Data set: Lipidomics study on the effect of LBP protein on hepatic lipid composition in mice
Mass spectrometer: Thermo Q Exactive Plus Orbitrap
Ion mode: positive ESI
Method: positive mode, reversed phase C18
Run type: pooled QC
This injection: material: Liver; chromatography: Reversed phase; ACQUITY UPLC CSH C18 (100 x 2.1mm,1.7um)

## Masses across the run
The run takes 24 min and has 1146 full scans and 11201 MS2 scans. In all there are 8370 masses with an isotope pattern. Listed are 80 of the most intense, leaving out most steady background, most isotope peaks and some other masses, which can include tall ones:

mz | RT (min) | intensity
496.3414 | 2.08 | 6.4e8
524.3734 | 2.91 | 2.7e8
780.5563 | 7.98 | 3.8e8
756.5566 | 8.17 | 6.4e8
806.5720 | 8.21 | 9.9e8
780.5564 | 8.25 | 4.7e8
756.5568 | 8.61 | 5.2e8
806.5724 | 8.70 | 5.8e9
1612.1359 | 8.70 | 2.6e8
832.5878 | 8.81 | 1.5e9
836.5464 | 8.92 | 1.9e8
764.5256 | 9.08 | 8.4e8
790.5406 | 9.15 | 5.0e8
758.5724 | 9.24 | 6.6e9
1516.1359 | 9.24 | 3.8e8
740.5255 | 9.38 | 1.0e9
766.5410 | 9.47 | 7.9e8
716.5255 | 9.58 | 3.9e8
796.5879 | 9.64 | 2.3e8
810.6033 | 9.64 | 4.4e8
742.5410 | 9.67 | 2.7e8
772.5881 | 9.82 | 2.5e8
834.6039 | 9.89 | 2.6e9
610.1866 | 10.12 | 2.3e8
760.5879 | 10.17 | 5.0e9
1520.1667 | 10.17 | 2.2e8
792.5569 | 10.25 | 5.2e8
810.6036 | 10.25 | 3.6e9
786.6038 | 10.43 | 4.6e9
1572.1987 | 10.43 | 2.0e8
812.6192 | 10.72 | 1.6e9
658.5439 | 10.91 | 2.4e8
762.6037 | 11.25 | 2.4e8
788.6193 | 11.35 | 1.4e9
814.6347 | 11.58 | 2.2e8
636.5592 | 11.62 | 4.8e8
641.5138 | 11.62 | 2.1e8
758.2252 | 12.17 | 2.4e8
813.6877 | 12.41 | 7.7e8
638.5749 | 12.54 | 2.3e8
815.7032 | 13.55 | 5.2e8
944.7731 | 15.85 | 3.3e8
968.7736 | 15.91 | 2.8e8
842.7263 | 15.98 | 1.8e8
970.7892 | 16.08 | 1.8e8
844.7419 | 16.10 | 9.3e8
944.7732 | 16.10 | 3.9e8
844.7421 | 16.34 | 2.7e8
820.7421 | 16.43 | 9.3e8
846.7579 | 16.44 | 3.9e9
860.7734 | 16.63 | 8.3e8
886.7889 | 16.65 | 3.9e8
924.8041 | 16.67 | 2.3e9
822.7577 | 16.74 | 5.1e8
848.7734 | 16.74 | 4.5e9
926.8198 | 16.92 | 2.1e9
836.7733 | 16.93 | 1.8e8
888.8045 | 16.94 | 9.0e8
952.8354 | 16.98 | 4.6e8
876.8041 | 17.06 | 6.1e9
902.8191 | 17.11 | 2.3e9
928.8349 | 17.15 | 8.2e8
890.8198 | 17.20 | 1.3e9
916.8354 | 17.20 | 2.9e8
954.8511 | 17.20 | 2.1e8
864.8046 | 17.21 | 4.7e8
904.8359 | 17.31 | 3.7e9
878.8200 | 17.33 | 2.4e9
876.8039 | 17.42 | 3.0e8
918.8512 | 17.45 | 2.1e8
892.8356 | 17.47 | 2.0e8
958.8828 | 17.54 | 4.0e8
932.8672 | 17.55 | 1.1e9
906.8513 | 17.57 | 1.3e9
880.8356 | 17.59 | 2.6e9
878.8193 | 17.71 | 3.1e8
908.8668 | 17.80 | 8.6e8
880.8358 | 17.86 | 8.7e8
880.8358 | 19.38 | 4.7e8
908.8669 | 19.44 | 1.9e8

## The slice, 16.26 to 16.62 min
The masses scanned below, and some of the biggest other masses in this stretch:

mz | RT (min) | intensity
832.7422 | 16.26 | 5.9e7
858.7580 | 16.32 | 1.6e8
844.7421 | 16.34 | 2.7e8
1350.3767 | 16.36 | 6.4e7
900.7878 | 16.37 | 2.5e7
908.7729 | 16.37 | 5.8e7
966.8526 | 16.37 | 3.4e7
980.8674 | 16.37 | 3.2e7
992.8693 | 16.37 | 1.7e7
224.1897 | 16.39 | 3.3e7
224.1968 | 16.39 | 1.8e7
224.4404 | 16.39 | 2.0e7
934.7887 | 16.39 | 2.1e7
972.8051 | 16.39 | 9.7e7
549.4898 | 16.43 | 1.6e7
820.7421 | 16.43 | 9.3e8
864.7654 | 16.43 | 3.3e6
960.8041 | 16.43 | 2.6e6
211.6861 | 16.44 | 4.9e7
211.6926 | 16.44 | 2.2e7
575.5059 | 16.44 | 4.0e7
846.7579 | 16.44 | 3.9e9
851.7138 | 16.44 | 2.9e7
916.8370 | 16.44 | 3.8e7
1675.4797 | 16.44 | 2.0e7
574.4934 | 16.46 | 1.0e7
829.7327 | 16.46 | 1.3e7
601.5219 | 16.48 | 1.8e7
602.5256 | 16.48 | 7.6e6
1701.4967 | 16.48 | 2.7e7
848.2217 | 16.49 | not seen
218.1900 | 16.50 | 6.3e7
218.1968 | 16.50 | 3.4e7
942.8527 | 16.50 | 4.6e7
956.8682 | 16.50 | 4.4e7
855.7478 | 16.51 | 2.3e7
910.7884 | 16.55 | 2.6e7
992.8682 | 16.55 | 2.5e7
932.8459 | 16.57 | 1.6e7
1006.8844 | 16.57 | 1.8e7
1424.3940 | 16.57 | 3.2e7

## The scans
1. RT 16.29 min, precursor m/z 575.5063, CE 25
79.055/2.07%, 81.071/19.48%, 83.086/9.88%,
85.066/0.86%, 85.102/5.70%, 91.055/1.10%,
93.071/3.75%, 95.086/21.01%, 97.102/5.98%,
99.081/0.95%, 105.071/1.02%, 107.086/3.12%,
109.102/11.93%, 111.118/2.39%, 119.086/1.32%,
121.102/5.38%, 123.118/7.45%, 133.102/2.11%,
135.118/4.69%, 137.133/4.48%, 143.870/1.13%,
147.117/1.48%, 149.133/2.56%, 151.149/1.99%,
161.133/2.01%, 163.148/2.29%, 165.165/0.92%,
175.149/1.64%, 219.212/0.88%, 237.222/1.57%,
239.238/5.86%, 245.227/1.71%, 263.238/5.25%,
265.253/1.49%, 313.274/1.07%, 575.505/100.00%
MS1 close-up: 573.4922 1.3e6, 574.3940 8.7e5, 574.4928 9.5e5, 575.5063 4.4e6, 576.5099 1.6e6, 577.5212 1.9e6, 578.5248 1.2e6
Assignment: The ion is best explained as C37H67O4+.
Annotated peaks: m/z 79.055 C6H7+; m/z 81.071 C6H9+; m/z 83.086 C6H11+; m/z 85.066 C5H9O+; m/z 85.102 C6H13+; m/z 91.055 C7H7+; m/z 93.071 C7H9+; m/z 95.086 C7H11+; m/z 97.102 C7H13+; m/z 99.081 C6H11O+; m/z 105.071 C8H9+; m/z 107.086 C8H11+; m/z 109.102 C8H13+; m/z 111.118 C8H15+; m/z 119.086 C9H11+; m/z 121.102 C9H13+; m/z 123.118 C9H15+; m/z 133.102 C10H13+; m/z 135.118 C10H15+; m/z 137.133 C10H17+; m/z 147.117 C11H15+; m/z 149.133 C11H17+; m/z 151.149 C11H19+; m/z 161.133 C12H17+; m/z 163.148 C12H19+; m/z 165.165 C12H21+; m/z 175.149 C13H19+; m/z 219.212 C16H27+; m/z 239.238 C16H31O+; m/z 263.238 C18H31O+; m/z 575.505 C37H67O4+ (precursor)

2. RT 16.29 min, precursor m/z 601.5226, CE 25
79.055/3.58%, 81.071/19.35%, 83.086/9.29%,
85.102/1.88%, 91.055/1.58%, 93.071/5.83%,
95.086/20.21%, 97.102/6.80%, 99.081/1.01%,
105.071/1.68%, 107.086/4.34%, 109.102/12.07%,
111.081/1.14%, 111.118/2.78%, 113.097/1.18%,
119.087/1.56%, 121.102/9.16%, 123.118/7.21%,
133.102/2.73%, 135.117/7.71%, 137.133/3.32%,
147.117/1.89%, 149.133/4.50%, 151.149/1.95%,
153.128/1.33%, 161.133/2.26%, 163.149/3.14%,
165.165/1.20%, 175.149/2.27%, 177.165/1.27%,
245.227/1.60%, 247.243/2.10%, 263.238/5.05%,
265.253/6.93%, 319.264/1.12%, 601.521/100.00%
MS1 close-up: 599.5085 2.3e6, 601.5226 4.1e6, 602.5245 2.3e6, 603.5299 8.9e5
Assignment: Ion C39H69O4+, likely [M+H-H2O]+ of C39H70O5; structure open. Likely class: Glycerolipids.
Annotated peaks: m/z 79.055 C6H7+; m/z 81.071 C6H9+; m/z 83.086 C6H11+; m/z 85.102 C6H13+; m/z 91.055 C7H7+; m/z 93.071 C7H9+; m/z 95.086 C7H11+; m/z 97.102 C7H13+; m/z 99.081 C6H11O+; m/z 105.071 C8H9+; m/z 107.086 C8H11+; m/z 109.102 C8H13+; m/z 111.081 C7H11O+; m/z 111.118 C8H15+; m/z 113.097 C7H13O+; m/z 119.087 C9H11+; m/z 121.102 C9H13+; m/z 123.118 C9H15+; m/z 133.102 C10H13+; m/z 135.117 C10H15+; m/z 137.133 C10H17+; m/z 147.117 C11H15+; m/z 149.133 C11H17+; m/z 151.149 C11H19+; m/z 153.128 C10H17O+; m/z 161.133 C12H17+; m/z 163.149 C12H19+; m/z 165.165 C12H21+; m/z 175.149 C13H19+; m/z 177.165 C13H21+; m/z 263.238 C18H31O+; m/z 601.521 C39H69O4+ (precursor)

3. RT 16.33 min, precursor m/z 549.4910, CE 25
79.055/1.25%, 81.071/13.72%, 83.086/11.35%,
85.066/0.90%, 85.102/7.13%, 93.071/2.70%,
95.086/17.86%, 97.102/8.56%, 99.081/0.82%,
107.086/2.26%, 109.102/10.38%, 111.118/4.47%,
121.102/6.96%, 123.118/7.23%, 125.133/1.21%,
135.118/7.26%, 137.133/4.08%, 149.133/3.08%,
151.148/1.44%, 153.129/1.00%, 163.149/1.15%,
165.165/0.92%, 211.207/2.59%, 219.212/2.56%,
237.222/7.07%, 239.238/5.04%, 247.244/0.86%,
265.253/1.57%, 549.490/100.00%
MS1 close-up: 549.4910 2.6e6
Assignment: Ion C35H65O4+, likely [M+H-H2O]+ of C35H66O5; structure open. Likely class: Glycerolipids.
Annotated peaks: m/z 79.055 C6H7+; m/z 81.071 C6H9+; m/z 83.086 C6H11+; m/z 85.066 C5H9O+; m/z 85.102 C6H13+; m/z 93.071 C7H9+; m/z 95.086 C7H11+; m/z 97.102 C7H13+; m/z 99.081 C6H11O+; m/z 107.086 C8H11+; m/z 109.102 C8H13+; m/z 111.118 C8H15+; m/z 121.102 C9H13+; m/z 123.118 C9H15+; m/z 125.133 C9H17+; m/z 135.118 C10H15+; m/z 137.133 C10H17+; m/z 149.133 C11H17+; m/z 153.129 C10H17O+; m/z 163.149 C12H19+; m/z 165.165 C12H21+; m/z 211.207 C14H27O+; m/z 219.212 C16H27+; m/z 237.222 C16H29O+; m/z 247.244 C18H31+; m/z 549.490 C35H65O4+ (precursor)

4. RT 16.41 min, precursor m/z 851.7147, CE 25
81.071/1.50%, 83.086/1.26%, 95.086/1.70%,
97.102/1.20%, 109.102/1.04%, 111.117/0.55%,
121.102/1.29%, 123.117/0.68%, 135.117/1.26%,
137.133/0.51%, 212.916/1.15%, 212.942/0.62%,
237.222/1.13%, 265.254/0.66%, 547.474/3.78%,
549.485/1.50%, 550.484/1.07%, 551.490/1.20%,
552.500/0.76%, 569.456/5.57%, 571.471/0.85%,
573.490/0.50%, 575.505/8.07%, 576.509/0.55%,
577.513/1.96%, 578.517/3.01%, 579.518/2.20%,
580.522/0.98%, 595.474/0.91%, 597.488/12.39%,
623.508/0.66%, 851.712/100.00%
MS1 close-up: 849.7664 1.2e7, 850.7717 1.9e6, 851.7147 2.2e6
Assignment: Ion C53H96NaO6+, likely [M+Na]+ of C53H96O6; structure open. Likely class: Glycerolipids.
Annotated peaks: m/z 81.071 C6H9+; m/z 83.086 C6H11+; m/z 95.086 C7H11+; m/z 97.102 C7H13+; m/z 109.102 C8H13+; m/z 111.117 C8H15+; m/z 121.102 C9H13+; m/z 123.117 C9H15+; m/z 135.117 C10H15+; m/z 137.133 C10H17+; m/z 237.222 C14H30NaO+; m/z 265.254 C18H33O+; m/z 547.474 C33H64NaO4+; m/z 575.505 C35H68NaO4+; m/z 595.474 C37H64NaO4+; m/z 597.488 C37H66NaO4+; m/z 623.508 C39H68NaO4+; m/z 851.712 C53H96NaO6+ (precursor)

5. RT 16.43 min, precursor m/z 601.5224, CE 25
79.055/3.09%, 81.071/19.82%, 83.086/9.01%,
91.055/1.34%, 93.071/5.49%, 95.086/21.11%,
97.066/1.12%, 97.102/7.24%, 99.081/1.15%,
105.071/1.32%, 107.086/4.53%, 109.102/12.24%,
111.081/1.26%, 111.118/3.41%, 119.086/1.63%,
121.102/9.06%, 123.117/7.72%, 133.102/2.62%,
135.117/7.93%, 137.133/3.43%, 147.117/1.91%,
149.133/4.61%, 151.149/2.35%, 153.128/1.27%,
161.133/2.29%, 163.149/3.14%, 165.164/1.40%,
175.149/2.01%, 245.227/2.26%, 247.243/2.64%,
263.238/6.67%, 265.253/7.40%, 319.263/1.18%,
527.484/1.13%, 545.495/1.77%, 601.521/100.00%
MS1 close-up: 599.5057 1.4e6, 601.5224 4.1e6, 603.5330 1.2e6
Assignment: Ion C39H69O4+, likely [M+H-H2O]+ of C39H70O5; structure open. Likely class: Glycerolipids.
Annotated peaks: m/z 79.055 C6H7+; m/z 81.071 C6H9+; m/z 83.086 C6H11+; m/z 91.055 C7H7+; m/z 93.071 C7H9+; m/z 95.086 C7H11+; m/z 97.066 C6H9O+; m/z 97.102 C7H13+; m/z 99.081 C6H11O+; m/z 105.071 C8H9+; m/z 107.086 C8H11+; m/z 109.102 C8H13+; m/z 111.081 C7H11O+; m/z 111.118 C8H15+; m/z 119.086 C9H11+; m/z 121.102 C9H13+; m/z 123.117 C9H15+; m/z 133.102 C10H13+; m/z 135.117 C10H15+; m/z 137.133 C10H17+; m/z 147.117 C11H15+; m/z 149.133 C11H17+; m/z 151.149 C11H19+; m/z 153.128 C10H17O+; m/z 161.133 C12H17+; m/z 163.149 C12H19+; m/z 165.164 C12H21+; m/z 175.149 C13H19+; m/z 545.495 C36H65O3+; m/z 601.521 C39H69O4+ (precursor)

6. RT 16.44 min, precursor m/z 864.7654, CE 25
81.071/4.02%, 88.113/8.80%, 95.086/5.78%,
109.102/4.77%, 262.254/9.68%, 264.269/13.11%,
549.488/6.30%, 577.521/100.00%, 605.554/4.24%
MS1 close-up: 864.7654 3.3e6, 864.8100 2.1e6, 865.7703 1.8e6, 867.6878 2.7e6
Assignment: Tentative composition C53H102NO7+.
Annotated peaks: m/z 81.071 C6H9+; m/z 95.086 C7H11+; m/z 109.102 C8H13+; m/z 262.254 C18H32N+; m/z 577.521 C37H69O4+; m/z 605.554 C39H73O4+

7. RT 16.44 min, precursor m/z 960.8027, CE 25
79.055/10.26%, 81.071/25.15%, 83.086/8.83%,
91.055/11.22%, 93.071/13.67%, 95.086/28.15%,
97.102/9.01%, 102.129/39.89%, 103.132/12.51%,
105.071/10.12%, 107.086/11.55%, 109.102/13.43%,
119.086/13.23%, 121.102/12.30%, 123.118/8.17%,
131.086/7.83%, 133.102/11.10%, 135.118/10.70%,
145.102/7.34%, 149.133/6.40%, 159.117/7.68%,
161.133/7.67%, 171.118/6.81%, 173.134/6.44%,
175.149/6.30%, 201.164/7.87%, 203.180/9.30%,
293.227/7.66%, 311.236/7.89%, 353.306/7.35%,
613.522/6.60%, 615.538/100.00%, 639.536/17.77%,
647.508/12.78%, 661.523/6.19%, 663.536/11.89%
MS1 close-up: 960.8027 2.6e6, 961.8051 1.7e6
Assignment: Ion formula C62H106NO6+; adduct and structure open. Likely class: Glycerolipids.
Annotated peaks: m/z 79.055 C6H7+; m/z 81.071 C6H9+; m/z 83.086 C6H11+; m/z 91.055 C7H7+; m/z 93.071 C7H9+; m/z 95.086 C7H11+; m/z 97.102 C7H13+; m/z 105.071 C8H9+; m/z 107.086 C8H11+; m/z 109.102 C8H13+; m/z 119.086 C9H11+; m/z 121.102 C9H13+; m/z 123.118 C9H15+; m/z 131.086 C10H11+; m/z 133.102 C10H13+; m/z 135.118 C10H15+; m/z 145.102 C11H13+; m/z 149.133 C11H17+; m/z 159.117 C12H15+; m/z 161.133 C12H17+; m/z 171.118 C13H15+; m/z 173.134 C13H17+; m/z 175.149 C13H19+; m/z 203.180 C15H23+; m/z 613.522 C40H69O4+; m/z 615.538 C40H71O4+; m/z 647.508 C43H67O4+; m/z 661.523 C44H69O4+

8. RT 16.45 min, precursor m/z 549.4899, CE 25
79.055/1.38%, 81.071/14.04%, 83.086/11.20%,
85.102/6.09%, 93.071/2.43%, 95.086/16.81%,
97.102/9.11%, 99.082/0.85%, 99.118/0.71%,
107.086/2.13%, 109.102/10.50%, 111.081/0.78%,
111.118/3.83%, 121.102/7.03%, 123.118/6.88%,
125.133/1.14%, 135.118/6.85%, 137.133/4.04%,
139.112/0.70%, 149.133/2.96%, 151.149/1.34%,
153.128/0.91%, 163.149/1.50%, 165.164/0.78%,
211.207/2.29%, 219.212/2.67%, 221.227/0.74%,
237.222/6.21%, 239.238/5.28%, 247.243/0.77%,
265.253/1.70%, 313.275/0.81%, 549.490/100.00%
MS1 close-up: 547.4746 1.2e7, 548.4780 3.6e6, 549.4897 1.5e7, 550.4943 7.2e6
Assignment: Ion formula C35H65O4+; adduct and structure open. Likely class: Glycerolipids.
Annotated peaks: m/z 79.055 C6H7+; m/z 81.071 C6H9+; m/z 83.086 C6H11+; m/z 85.102 C6H13+; m/z 93.071 C7H9+; m/z 95.086 C7H11+; m/z 97.102 C7H13+; m/z 99.082 C6H11O+; m/z 99.118 C7H15+; m/z 107.086 C8H11+; m/z 109.102 C8H13+; m/z 111.081 C7H11O+; m/z 111.118 C8H15+; m/z 121.102 C9H13+; m/z 123.118 C9H15+; m/z 125.133 C9H17+; m/z 135.118 C10H15+; m/z 137.133 C10H17+; m/z 139.112 C9H15O+; m/z 149.133 C11H17+; m/z 151.149 C11H19+; m/z 153.128 C10H17O+; m/z 163.149 C12H19+; m/z 165.164 C12H21+; m/z 211.207 C14H27O+; m/z 219.212 C16H27+; m/z 221.227 C16H29+; m/z 237.222 C16H29O+; m/z 239.238 C16H31O+; m/z 247.243 C18H31+; m/z 549.490 C35H65O4+ (precursor)

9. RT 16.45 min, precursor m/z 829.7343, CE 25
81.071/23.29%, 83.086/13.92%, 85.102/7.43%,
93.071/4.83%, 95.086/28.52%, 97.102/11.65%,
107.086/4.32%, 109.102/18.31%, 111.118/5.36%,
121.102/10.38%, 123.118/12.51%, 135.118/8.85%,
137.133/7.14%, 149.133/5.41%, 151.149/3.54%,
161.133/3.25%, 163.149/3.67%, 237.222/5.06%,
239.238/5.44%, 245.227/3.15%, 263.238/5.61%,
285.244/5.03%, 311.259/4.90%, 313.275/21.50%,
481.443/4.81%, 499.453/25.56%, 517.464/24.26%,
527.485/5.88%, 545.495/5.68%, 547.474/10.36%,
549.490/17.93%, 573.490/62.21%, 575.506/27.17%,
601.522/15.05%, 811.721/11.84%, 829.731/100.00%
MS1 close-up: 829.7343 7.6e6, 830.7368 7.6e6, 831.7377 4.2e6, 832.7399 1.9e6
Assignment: Appears at about the same time as scan 4, and the two masses fit one molecule, C53H96O6, as [M+Na]+ there and [M+H]+ here. The ion is then C53H97O6+.
Annotated peaks: m/z 81.071 C6H9+; m/z 83.086 C6H11+; m/z 85.102 C6H13+; m/z 93.071 C7H9+; m/z 95.086 C7H11+; m/z 97.102 C7H13+; m/z 107.086 C8H11+; m/z 109.102 C8H13+; m/z 111.118 C8H15+; m/z 121.102 C9H13+; m/z 123.118 C9H15+; m/z 135.118 C10H15+; m/z 137.133 C10H17+; m/z 149.133 C11H17+; m/z 151.149 C11H19+; m/z 161.133 C12H17+; m/z 163.149 C12H19+; m/z 237.222 C16H29O+; m/z 239.238 C16H31O+; m/z 245.227 C18H29+; m/z 263.238 C18H31O+; m/z 285.244 C17H33O3+; m/z 313.275 C19H37O3+; m/z 481.443 C34H57O+; m/z 499.453 C34H59O2+; m/z 517.464 C34H61O3+; m/z 527.485 C36H63O2+; m/z 545.495 C36H65O3+; m/z 547.474 C35H63O4+; m/z 549.490 C35H65O4+; m/z 573.490 C37H65O4+; m/z 575.506 C37H67O4+; m/z 601.522 C39H69O4+; m/z 811.721 C53H95O5+; m/z 829.731 C53H97O6+ (precursor)

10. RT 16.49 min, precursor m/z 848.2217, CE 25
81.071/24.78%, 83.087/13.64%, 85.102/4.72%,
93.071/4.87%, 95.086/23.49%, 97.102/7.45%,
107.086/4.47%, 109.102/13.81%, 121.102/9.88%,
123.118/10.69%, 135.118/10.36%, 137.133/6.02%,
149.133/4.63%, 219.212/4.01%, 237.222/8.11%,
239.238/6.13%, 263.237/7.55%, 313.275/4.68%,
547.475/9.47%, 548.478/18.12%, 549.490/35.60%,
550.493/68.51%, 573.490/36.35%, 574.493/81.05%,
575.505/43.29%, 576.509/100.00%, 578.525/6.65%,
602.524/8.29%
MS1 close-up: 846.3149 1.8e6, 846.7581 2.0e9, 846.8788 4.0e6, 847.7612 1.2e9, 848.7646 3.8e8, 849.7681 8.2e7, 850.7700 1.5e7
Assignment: Low-mass fragments fit 137.133 C10H17+, 135.118 C10H15+, 123.118 C9H15+, 121.102 C9H13+, 109.102 C8H13+, 97.102 C7H13+, 95.086 C7H11+, 83.087 C6H11+, 81.071 C6H9+. No confident formula. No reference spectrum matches.

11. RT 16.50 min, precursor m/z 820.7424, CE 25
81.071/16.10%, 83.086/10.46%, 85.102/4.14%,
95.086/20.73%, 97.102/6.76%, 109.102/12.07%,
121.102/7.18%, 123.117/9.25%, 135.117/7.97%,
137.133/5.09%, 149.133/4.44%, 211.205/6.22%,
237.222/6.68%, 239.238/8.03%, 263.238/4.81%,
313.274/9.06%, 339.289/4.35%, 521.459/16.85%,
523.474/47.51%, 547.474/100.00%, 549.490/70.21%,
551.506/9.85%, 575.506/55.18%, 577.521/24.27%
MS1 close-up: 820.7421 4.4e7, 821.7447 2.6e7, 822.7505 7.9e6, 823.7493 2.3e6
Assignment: [M+NH4]+ of TG 48:2, C51H94O6 (rule-based lipid annotation).
Annotated peaks: m/z 81.071 C6H9+; m/z 83.086 C6H11+; m/z 85.102 C6H13+; m/z 95.086 C7H11+; m/z 97.102 C7H13+; m/z 109.102 C8H13+; m/z 121.102 C9H13+; m/z 123.117 C9H15+; m/z 135.117 C10H15+; m/z 137.133 C10H17+; m/z 149.133 C11H17+; m/z 237.222 C16H29O+; m/z 521.459 C33H61O4+; m/z 523.474 C33H63O4+; m/z 549.490 C35H65O4+; m/z 551.506 C35H67O4+; m/z 575.506 C37H67O4+

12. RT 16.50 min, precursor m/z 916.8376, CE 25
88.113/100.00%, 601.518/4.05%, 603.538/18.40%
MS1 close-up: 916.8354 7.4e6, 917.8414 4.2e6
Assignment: Ion formula C58H110NO6+; adduct and structure open. Likely class: Glycerolipids.
Annotated peaks: m/z 603.538 C39H71O4+

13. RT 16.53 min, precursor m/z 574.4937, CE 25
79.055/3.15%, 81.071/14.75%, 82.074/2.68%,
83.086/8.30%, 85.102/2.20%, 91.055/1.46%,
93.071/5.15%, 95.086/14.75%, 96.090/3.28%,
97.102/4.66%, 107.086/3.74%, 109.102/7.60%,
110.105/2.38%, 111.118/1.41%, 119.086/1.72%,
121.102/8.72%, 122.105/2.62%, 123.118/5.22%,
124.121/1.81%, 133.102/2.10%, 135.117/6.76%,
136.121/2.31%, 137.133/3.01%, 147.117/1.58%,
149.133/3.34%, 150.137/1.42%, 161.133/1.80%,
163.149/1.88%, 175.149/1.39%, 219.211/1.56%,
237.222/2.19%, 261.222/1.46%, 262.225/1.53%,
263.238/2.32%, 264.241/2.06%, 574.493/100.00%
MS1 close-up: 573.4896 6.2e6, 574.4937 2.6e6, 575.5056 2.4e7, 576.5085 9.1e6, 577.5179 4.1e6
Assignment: Low-mass fragments fit 161.133 C12H17+, 149.133 C11H17+, 137.133 C10H17+, 135.117 C10H15+, 133.102 C10H13+, 123.118 C9H15+, 121.102 C9H13+, 119.086 C9H11+, 111.118 C8H15+, 109.102 C8H13+, 107.086 C8H11+, 97.102 C7H13+, 95.086 C7H11+, 93.071 C7H9+, 91.055 C7H7+, 85.102 C6H13+, 83.086 C6H11+, 81.071 C6H9+, 79.055 C6H7+. No confident formula. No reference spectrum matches.

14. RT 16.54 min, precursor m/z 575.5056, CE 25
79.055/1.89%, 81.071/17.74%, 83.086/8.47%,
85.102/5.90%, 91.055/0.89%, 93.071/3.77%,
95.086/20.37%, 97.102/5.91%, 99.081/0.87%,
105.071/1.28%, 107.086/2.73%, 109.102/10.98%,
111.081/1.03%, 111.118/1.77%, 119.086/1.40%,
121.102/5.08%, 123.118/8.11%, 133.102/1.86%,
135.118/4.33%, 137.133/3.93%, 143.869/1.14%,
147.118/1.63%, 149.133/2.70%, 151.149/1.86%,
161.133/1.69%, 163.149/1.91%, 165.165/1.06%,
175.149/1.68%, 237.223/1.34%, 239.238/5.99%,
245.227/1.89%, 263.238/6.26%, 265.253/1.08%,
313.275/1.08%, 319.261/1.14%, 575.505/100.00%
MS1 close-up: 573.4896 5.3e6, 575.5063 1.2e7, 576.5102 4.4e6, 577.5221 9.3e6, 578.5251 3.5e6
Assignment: Appears at about the same time as scan 11, which has this ion among its fragments, so it may be a piece broken off in the ion source. From this scan alone: Ion formula C37H67O4+; adduct and structure open. Likely class: Glycerolipids.
Annotated peaks: m/z 79.055 C6H7+; m/z 81.071 C6H9+; m/z 83.086 C6H11+; m/z 85.102 C6H13+; m/z 91.055 C7H7+; m/z 93.071 C7H9+; m/z 95.086 C7H11+; m/z 97.102 C7H13+; m/z 99.081 C6H11O+; m/z 105.071 C8H9+; m/z 107.086 C8H11+; m/z 109.102 C8H13+; m/z 111.081 C7H11O+; m/z 111.118 C8H15+; m/z 119.086 C9H11+; m/z 121.102 C9H13+; m/z 123.118 C9H15+; m/z 133.102 C10H13+; m/z 135.118 C10H15+; m/z 137.133 C10H17+; m/z 147.118 C11H15+; m/z 149.133 C11H17+; m/z 151.149 C11H19+; m/z 161.133 C12H17+; m/z 163.149 C12H19+; m/z 165.165 C12H21+; m/z 175.149 C13H19+; m/z 237.223 C16H29O+; m/z 239.238 C16H31O+; m/z 263.238 C18H31O+; m/z 575.505 C37H67O4+ (precursor)

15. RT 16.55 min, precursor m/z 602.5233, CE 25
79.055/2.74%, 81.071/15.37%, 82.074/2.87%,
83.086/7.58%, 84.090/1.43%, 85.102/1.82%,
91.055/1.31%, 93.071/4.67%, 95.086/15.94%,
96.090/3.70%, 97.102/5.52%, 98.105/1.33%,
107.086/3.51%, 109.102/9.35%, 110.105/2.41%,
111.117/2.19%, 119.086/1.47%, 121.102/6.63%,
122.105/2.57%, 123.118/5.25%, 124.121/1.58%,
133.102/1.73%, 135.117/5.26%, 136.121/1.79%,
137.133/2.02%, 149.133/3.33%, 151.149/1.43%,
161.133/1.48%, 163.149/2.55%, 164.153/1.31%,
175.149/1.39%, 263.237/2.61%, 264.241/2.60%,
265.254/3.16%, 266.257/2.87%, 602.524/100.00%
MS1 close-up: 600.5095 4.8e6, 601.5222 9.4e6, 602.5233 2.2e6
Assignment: Low-mass fragments fit 163.149 C12H19+, 161.133 C12H17+, 151.149 C11H19+, 149.133 C11H17+, 137.133 C10H17+, 135.117 C10H15+, 133.102 C10H13+, 123.118 C9H15+, 121.102 C9H13+, 119.086 C9H11+, 111.117 C8H15+, 109.102 C8H13+, 107.086 C8H11+, 97.102 C7H13+, 95.086 C7H11+, 93.071 C7H9+, 91.055 C7H7+, 85.102 C6H13+, 83.086 C6H11+, 81.071 C6H9+, 79.055 C6H7+. No confident formula. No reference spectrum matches.

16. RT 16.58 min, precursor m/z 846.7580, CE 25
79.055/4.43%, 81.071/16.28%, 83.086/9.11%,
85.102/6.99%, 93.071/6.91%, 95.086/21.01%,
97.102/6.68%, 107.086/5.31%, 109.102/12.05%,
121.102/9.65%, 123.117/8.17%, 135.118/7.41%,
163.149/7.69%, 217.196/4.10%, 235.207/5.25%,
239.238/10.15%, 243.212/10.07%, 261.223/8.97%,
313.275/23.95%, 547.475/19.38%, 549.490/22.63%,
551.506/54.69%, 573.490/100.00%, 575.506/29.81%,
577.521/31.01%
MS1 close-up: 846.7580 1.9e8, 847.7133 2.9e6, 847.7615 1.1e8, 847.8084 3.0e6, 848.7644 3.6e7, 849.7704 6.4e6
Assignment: Appears at about the same time as scan 4, and the two masses fit one molecule, C53H96O6, as [M+Na]+ there and [M+NH4]+ here. Lipid: TG 50:3 (C53H96O6, [M+NH4]+).
Annotated peaks: m/z 79.055 C6H7+; m/z 81.071 C6H9+; m/z 83.086 C6H11+; m/z 85.102 C6H13+; m/z 93.071 C7H9+; m/z 95.086 C7H11+; m/z 97.102 C7H13+; m/z 107.086 C8H11+; m/z 109.102 C8H13+; m/z 121.102 C9H13+; m/z 123.117 C9H15+; m/z 135.118 C10H15+; m/z 163.149 C12H19+; m/z 217.196 C16H25+; m/z 235.207 C16H27O+; m/z 239.238 C16H31O+; m/z 243.212 C18H27+; m/z 261.223 C18H29O+; m/z 313.275 C19H37O3+; m/z 547.475 C35H63O4+; m/z 549.490 C35H65O4+; m/z 551.506 C35H67O4+; m/z 573.490 C37H65O4+; m/z 575.506 C37H67O4+; m/z 577.521 C37H69O4+

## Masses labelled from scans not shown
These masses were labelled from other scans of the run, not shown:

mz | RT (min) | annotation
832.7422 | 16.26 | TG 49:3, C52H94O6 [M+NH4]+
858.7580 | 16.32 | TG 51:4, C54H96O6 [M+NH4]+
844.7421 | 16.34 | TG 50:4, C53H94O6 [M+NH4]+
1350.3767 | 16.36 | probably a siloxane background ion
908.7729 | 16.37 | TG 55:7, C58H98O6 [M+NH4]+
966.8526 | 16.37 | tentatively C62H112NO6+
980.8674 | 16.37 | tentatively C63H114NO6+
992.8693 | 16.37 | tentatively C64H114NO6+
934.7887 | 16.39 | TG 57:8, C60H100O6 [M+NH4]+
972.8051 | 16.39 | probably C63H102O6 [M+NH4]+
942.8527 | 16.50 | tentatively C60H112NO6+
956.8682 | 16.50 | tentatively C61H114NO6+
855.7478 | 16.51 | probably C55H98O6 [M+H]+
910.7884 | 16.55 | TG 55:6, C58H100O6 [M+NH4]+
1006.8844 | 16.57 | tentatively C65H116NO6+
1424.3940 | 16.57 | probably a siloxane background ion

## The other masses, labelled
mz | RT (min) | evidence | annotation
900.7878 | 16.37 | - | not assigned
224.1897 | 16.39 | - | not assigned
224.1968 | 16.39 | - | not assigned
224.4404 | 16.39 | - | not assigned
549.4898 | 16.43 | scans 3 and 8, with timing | C35H65O4+, probably an in-source fragment of the molecule that gives 846.7579 (TG 50:3)
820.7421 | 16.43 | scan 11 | TG 48:2, C51H94O6 [M+NH4]+
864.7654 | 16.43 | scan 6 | tentatively C53H102NO7+
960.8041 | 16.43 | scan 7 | C62H106NO6+
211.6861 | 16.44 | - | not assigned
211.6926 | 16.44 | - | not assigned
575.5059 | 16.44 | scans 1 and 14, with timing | C37H67O4+, probably an in-source fragment of the molecule that gives 846.7579 (TG 50:3)
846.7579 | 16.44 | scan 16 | TG 50:3, C53H96O6 [M+NH4]+
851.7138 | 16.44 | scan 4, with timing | probably [M+Na]+ of the molecule that gives 846.7579 (TG 50:3)
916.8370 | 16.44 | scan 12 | C58H110NO6+
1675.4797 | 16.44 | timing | probably [2M+NH4]+ of the molecule that gives 846.7579 (TG 50:3)
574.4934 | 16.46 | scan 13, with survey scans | probably an isotope peak of 573.4900
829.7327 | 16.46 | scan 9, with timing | probably [M+H]+ of the molecule that gives 846.7579 (TG 50:3)
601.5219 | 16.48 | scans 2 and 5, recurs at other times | probably C39H70O5 [M+H-H2O]+ (perhaps background, or a peak's tail)
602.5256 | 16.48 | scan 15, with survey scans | probably an isotope peak of 601.5219
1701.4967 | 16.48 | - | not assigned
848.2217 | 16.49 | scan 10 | not assigned
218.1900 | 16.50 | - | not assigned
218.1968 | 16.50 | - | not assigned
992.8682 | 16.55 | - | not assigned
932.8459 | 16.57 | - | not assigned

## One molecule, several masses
- At 16.44 min, 6 masses probably come from one molecule, TG 50:3 (C53H96O6): 846.7579 [M+NH4]+, 829.7327 [M+H]+, 851.7138 [M+Na]+, 1675.4797 [2M+NH4]+, 549.4898 fragment and 575.5059 fragment.